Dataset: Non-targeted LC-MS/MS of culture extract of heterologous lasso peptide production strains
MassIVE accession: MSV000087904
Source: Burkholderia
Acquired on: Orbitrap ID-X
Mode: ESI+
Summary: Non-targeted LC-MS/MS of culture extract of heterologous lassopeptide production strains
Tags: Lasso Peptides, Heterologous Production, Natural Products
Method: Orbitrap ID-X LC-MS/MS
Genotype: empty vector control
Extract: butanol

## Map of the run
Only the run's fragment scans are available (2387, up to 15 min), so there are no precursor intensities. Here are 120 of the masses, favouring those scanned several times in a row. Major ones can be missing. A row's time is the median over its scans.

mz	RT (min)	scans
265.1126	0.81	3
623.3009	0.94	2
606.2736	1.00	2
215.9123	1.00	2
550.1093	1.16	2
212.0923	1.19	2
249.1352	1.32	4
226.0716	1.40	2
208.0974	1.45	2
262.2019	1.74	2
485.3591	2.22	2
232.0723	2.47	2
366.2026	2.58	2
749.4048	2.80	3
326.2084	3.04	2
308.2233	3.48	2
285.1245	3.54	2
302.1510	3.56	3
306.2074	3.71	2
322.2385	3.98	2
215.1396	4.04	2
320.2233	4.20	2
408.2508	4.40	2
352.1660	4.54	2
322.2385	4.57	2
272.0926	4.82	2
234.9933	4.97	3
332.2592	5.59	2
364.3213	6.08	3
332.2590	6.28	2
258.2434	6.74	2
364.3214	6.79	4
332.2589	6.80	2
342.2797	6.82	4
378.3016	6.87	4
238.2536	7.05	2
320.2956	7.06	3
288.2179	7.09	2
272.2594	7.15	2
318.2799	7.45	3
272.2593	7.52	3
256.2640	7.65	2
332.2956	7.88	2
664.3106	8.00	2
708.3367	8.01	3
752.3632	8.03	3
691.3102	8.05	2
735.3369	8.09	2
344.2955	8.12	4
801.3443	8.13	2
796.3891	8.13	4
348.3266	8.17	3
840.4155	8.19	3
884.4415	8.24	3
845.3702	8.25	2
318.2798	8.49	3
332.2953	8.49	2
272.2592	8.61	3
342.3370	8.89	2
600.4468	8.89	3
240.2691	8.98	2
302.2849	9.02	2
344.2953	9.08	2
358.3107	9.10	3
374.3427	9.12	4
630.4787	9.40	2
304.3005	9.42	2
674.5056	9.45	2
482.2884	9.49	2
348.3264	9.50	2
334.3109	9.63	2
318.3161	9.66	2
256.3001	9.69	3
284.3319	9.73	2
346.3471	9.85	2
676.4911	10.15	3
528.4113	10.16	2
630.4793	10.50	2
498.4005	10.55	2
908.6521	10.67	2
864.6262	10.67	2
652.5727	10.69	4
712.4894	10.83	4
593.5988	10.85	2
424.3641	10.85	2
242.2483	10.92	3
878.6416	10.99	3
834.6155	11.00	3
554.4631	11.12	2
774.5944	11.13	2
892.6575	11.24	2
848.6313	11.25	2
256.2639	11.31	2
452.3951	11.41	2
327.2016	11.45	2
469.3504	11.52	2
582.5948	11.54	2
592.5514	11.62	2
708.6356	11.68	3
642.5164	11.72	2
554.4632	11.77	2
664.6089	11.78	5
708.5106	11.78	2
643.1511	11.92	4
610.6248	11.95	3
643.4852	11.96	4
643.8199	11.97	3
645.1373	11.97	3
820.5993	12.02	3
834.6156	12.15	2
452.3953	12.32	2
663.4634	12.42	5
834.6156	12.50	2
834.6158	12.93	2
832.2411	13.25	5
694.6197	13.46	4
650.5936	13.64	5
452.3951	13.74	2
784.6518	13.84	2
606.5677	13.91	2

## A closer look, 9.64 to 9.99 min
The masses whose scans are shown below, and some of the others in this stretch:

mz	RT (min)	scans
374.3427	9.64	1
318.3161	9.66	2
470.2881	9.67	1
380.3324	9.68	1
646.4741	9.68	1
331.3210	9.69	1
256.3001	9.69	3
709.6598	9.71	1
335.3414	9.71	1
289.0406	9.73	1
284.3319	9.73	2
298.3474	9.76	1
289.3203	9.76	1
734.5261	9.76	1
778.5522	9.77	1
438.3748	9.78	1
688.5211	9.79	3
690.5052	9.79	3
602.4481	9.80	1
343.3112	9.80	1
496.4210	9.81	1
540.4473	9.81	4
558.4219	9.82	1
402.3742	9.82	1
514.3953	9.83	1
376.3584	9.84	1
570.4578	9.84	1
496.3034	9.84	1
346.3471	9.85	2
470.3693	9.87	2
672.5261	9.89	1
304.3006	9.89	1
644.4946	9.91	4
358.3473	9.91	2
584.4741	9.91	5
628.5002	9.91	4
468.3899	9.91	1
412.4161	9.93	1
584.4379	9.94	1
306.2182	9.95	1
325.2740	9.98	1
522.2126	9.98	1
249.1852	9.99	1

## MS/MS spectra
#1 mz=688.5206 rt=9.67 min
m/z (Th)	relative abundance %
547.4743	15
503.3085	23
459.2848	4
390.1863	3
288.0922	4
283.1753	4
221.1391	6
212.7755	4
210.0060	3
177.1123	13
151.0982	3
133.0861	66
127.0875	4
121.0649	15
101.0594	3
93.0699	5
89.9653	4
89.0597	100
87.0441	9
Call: Ion C34H74NO12+, likely [M+NH4]+ of C34H70O12; structure open. Likely class: Organooxygen compounds.
Chance of each structure for C34H70O12 [M+NH4]+:
CCCCCCCCCCCCOCCOCCOCCOCCOCCOCCOCCOCCOCCOCCOCCO: 0.36
CCCCCCCCCCC(C)OCCOCCOCCOCCOCCOCCOCCOCCOCCOCCOCCO (in silico): 0.04
none of these: 0.60
Assigned peaks:
221.1391: C10H21O5+
177.1123: C8H17O4+
133.0861: C6H13O3+
121.0649: C8H9O+
93.0699: C7H9+
89.0597: C4H9O2+
87.0441: C4H7O2+

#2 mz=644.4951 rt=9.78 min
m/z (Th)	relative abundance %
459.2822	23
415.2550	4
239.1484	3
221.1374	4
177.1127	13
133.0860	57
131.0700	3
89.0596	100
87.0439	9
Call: Ion C32H70NO11+, likely [M+NH4]+ of C32H66O11; structure open. Likely class: Organooxygen compounds.
Chance of each structure for C32H66O11 [M+NH4]+:
CCCCCCCCCCCCOCCOCCOCCOCCOCCOCCOCCOCCOCCOCCO: 0.37
CC(C)CC(C)CC(CC(C)C)OCCOCCOCCOCCOCCOCCOCCOCCOCCOCCO: 0.06
CCCCCCCCCCC(C)OCCOCCOCCOCCOCCOCCOCCOCCOCCOCCO (in silico): 0.04
none of these: 0.53
Assigned peaks:
415.2550: C18H39O10+
177.1127: C8H17O4+
133.0860: C6H13O3+
89.0596: C4H9O2+
87.0439: C4H7O2+

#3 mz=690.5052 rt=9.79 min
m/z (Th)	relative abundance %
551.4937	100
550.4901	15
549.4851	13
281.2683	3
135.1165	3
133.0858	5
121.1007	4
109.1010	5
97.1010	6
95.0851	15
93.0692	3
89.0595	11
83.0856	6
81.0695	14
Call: Ion formula C37H73NO8P+; adduct and structure open. Likely class: Glycerophospholipids.
Assigned peaks:
121.1007: C9H13+
109.1010: C8H13+
97.1010: C7H13+
95.0851: C7H11+
83.0856: C6H11+
81.0695: C6H9+

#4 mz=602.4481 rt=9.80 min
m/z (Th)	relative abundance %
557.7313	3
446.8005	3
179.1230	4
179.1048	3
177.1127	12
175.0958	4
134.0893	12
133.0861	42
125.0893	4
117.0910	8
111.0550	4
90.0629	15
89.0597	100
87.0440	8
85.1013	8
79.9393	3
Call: Ion C29H64NO11+, likely [M+NH4]+ of C29H60O11; structure open. Likely class: Organooxygen compounds.
Chance of each structure for C29H60O11 [M+NH4]+:
CCCCCCCCCOCCOCCOCCOCCOCCOCCOCCOCCOCCOCCO: 0.49
none of these: 0.51
Assigned peaks:
177.1127: C8H17O4+
133.0861: C6H13O3+
117.0910: C6H13O2+
89.0597: C4H9O2+
87.0440: C4H7O2+
85.1013: C6H13+

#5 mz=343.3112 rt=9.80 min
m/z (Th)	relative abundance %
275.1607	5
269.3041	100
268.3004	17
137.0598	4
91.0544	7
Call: Ion formula C23H39N2+; adduct and structure open. A better scan would help confirm this. Some main peaks are unassigned, so the spectrum may be mixed.

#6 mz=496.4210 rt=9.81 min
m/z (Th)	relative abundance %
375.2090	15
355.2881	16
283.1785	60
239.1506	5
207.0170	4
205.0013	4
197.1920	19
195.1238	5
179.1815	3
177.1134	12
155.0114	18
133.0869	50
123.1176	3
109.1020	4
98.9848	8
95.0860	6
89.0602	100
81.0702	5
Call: Fragments with one fitting formula: 95.0860 C7H11+, 89.0602 C4H9O2+. Possible markers: 89.0602 (polyethylene glycol unit). No confident formula. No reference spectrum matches.

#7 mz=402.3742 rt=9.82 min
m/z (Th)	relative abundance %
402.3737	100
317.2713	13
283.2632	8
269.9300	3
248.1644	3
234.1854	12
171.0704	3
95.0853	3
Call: Tentative composition C27H48NO+.
Chance of each structure for C27H47NO [M+H]+:
CC(C)CCCC(C)C1CCC2C3C(C)CC4NC(=O)CCC4(C)C3CCC12C: 0.12
none of these: 0.88
Assigned peaks:
402.3737: precursor
317.2713: C21H35NO+•
234.1854: C15H24NO+
95.0853: C7H11+

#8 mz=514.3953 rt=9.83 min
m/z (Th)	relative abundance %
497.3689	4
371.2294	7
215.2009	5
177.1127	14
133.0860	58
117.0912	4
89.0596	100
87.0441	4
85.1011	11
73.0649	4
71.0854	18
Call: Ion C25H56NO9+, likely [M+NH4]+ of C25H52O9; structure open. Likely class: Organooxygen compounds.
Chance of each structure for C25H52O9 [M+NH4]+:
CCCCCCCCCOCCOCCOCCOCCOCCOCCOCCOCCO: 0.46
CC(C)CCCCCCOCCOCCOCCOCCOCCOCCOCCOCCO (in silico): 0.03
none of these: 0.51
Assigned peaks:
215.2009: C13H27O2+
177.1127: C8H17O4+
133.0860: C6H13O3+
117.0912: C6H13O2+
89.0596: C4H9O2+
85.1011: C6H13+
73.0649: C4H9O+
71.0854: C5H11+

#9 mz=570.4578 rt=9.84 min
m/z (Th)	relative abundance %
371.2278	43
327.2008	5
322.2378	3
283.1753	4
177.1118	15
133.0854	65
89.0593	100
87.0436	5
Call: Ion C29H64NO9+, likely [M+NH4]+ of C29H60O9; structure open. Likely class: Organooxygen compounds.
Chance of each structure for C29H60O9 [M+NH4]+:
CCCCCCCCCCCC(C)OCCOCCOCCOCCOCCOCCOCCOCCO: 0.26
CCCCCCCCCCCCCOCCOCCOCCOCCOCCOCCOCCOCCO: 0.14
CCCCCCCCCCC(CC)OCCOCCOCCOCCOCCOCCOCCOCCO (in silico): 0.04
CCCCCCC(CCCCCC)OCCOCCOCCOCCOCCOCCOCCOCCO (in silico): 0.03
none of these: 0.53
Assigned peaks:
371.2278: C16H35O9+
327.2008: C14H31O8+
283.1753: C12H27O7+
177.1118: C8H17O4+
133.0854: C6H13O3+
89.0593: C4H9O2+
87.0436: C4H7O2+

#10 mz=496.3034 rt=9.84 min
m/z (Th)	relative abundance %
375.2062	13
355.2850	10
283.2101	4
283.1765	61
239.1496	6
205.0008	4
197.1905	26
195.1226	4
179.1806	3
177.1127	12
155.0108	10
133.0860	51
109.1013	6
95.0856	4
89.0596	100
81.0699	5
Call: Tentative composition C23H47NO8P+.
Assigned peaks:
355.2850: C21H39O4+
197.1905: C13H25O+
195.1226: C8H19O5+
177.1127: C8H17O4+
155.0108: C3H8O5P+
133.0860: C6H13O3+
109.1013: C8H13+
95.0856: C7H11+
89.0596: C4H9O2+
81.0699: C6H9+

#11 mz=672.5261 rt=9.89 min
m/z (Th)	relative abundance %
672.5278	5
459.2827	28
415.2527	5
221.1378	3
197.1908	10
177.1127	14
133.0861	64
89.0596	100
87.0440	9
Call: Ion C34H74NO11+, likely [M+NH4]+ of C34H70O11; structure open. Likely class: Organooxygen compounds.
Chance of each structure for C34H70O11 [M+NH4]+:
CCCCCCCCCCCCCCOCCOCCOCCOCCOCCOCCOCCOCCOCCOCCO: 0.28
CCCCCCCCCCCCC(C)OCCOCCOCCOCCOCCOCCOCCOCCOCCOCCO (in silico): 0.05
none of these: 0.67
Assigned peaks:
672.5278: precursor
415.2527: C18H39O10+
197.1908: C13H25O+
177.1127: C8H17O4+
133.0861: C6H13O3+
89.0596: C4H9O2+
87.0440: C4H7O2+

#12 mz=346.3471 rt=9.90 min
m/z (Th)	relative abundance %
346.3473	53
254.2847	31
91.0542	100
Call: Ion C24H44N+, likely [M]+ of C24H44N; structure open. Likely class: Benzene and substituted derivatives.
Chance of each structure for C24H44N [M]+:
benzyl-dimethyl-pentadecylazanium, CCCCCCCCCCCCCCC[N+](C)(C)Cc1ccccc1: 0.45
benzyl-bis(2-ethylhexyl)-methylazanium, CCCCC(CC)C[N+](C)(Cc1ccccc1)CC(CC)CCCC: 0.03
none of these: 0.52
Assigned peaks:
346.3473: precursor
254.2847: C17H36N+ (C7H8 lost)
91.0542: C7H7+

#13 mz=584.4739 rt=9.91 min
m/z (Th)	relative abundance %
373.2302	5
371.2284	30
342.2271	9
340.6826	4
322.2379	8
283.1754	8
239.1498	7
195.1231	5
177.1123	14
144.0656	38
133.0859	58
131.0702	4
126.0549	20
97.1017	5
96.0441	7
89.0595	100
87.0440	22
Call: Ion formula C30H66NO9+; adduct and structure open. Likely class: Organooxygen compounds.
Assigned peaks:
371.2284: C16H35O9+
283.1754: C12H27O7+
195.1231: C8H19O5+
177.1123: C8H17O4+
133.0859: C6H13O3+
131.0702: C6H11O3+
97.1017: C7H13+
89.0595: C4H9O2+
87.0440: C4H7O2+

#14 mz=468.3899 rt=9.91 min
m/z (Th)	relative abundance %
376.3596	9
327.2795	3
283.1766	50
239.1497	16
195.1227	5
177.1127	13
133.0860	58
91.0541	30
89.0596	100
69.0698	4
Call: Ion C24H54NO7+, likely [M+NH4]+ of C24H50O7; structure open. Likely class: Organooxygen compounds.
Chance of each structure for C24H50O7 [M+NH4]+:
Hexaethylene glycol monododecyl ether, CCCCCCCCCCCCOCCOCCOCCOCCOCCOCCO: 0.38
CCCCCCCCCCC(C)OCCOCCOCCOCCOCCOCCO (in silico): 0.05
none of these: 0.57
Assigned peaks:
239.1497: C10H23O6+
195.1227: C8H19O5+
91.0541: C7H7+
69.0698: C5H9+

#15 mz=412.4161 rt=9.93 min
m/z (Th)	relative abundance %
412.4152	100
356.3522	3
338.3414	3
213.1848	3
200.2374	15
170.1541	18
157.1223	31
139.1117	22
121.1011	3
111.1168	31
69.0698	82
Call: Tentative composition C26H54NO2+. Likely class: Fatty Acyls.
Assigned peaks:
412.4152: precursor
200.2374: C13H30N+
170.1541: C10H20NO+
157.1223: C9H17O2+
139.1117: C9H15O+
111.1168: C8H15+
69.0698: C5H9+

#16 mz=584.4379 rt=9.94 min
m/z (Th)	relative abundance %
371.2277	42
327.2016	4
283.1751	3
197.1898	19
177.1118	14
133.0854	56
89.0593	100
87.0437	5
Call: Ion C29H62NO10+, likely [M+NH4]+ of C29H58O10; structure open.
Chance of each structure for C29H58O10 [M+NH4]+:
CCCCCCCCCCCCC(=O)OCCOCCOCCOCCOCCOCCOCCOCCO (in silico): 0.11
none of these: 0.89
Assigned peaks:
371.2277: C16H35O9+
327.2016: C14H31O8+
197.1898: C13H25O+
177.1118: C8H17O4+
133.0854: C6H13O3+
89.0593: C4H9O2+
87.0437: C4H7O2+

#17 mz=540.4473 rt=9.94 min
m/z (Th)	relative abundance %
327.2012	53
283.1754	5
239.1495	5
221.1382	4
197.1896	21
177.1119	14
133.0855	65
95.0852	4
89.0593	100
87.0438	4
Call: Tentatively CCCCCCCCCCCCCCOCCOCCOCCOCCOCCOCCOCCO or a related isomer (C28H58O8, [M+NH4]+). Likely class: Organooxygen compounds.
Assigned peaks:
327.2012: C14H31O8+
283.1754: C12H27O7+
239.1495: C10H23O6+
197.1896: C13H25O+

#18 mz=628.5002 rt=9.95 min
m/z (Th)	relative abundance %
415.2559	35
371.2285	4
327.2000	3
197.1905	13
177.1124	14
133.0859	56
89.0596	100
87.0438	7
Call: Tentatively CCCCCCCCCCCCCCOCCOCCOCCOCCOCCOCCOCCOCCOCCO or a related isomer (C32H66O10, [M+NH4]+). Likely class: Organooxygen compounds.
Assigned peaks:
371.2285: C16H35O9+
197.1905: C13H25O+
177.1124: C8H17O4+
133.0859: C6H13O3+
89.0596: C4H9O2+
87.0438: C4H7O2+

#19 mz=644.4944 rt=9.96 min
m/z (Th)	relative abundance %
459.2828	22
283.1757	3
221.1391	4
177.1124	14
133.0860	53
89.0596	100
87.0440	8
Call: Ion C32H70NO11+, likely [M+NH4]+ of C32H66O11; structure open. Likely class: Organooxygen compounds.
Chance of each structure for C32H66O11 [M+NH4]+:
CCCCCCCCCCCCOCCOCCOCCOCCOCCOCCOCCOCCOCCOCCO: 0.37
CC(C)CC(C)CC(CC(C)C)OCCOCCOCCOCCOCCOCCOCCOCCOCCOCCO: 0.06
CCCCCCCCCCC(C)OCCOCCOCCOCCOCCOCCOCCOCCOCCOCCO (in silico): 0.04
none of these: 0.53
Assigned peaks:
221.1391: C10H21O5+
177.1124: C8H17O4+
133.0860: C6H13O3+
89.0596: C4H9O2+
87.0440: C4H7O2+

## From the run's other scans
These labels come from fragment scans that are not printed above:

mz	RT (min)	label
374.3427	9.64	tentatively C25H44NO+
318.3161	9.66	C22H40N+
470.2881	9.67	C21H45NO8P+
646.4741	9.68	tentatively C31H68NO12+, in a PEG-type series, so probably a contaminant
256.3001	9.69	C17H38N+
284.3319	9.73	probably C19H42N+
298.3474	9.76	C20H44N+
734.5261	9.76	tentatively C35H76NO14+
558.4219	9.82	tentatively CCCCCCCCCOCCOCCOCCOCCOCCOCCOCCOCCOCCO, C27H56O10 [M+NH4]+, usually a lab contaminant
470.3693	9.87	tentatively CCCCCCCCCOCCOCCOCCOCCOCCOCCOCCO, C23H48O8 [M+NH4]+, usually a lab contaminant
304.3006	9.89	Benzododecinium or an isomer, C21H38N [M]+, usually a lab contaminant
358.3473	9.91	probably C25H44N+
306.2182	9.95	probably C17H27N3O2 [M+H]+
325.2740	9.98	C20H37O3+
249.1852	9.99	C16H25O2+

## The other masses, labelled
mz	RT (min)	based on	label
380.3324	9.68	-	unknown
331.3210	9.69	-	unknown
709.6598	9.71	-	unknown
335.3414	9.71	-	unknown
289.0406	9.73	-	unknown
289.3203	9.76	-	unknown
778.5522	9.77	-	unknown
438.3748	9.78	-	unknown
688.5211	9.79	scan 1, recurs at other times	probably C34H70O12 [M+NH4]+ (perhaps background, or a peak's tail)
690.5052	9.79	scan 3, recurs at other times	C37H73NO8P+ (perhaps background, or a peak's tail)
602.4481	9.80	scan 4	probably C29H60O11 [M+NH4]+, in a PEG-type series, so probably a contaminant
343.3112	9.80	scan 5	probably C23H39N2+ (the spectrum may be mixed)
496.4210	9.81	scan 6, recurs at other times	unknown (perhaps background, or a peak's tail)
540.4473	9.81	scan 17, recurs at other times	tentatively CCCCCCCCCCCCCCOCCOCCOCCOCCOCCOCCOCCO or an isomer, C28H58O8 [M+NH4]+, usually a lab contaminant (perhaps background, or a peak's tail)
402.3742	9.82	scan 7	tentatively C27H48NO+
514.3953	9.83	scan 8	probably C25H52O9 [M+NH4]+, in a PEG-type series, so probably a contaminant
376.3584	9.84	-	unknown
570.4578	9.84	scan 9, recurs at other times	probably C29H60O9 [M+NH4]+ (perhaps background, or a peak's tail)
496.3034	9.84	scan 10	tentatively C23H47NO8P+
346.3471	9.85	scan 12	probably C24H44N [M]+
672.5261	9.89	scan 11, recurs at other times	probably C34H70O11 [M+NH4]+ (perhaps background, or a peak's tail)
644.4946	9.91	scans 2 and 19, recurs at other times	probably C32H66O11 [M+NH4]+ (perhaps background, or a peak's tail)
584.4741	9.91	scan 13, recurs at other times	C30H66NO9+ (perhaps background, or a peak's tail)
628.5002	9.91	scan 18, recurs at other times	tentatively CCCCCCCCCCCCCCOCCOCCOCCOCCOCCOCCOCCOCCOCCO or an isomer, C32H66O10 [M+NH4]+, usually a lab contaminant (perhaps background, or a peak's tail)
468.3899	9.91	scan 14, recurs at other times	probably C24H50O7 [M+NH4]+ (perhaps background, or a peak's tail)
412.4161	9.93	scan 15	tentatively C26H54NO2+
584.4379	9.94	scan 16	probably C29H58O10 [M+NH4]+
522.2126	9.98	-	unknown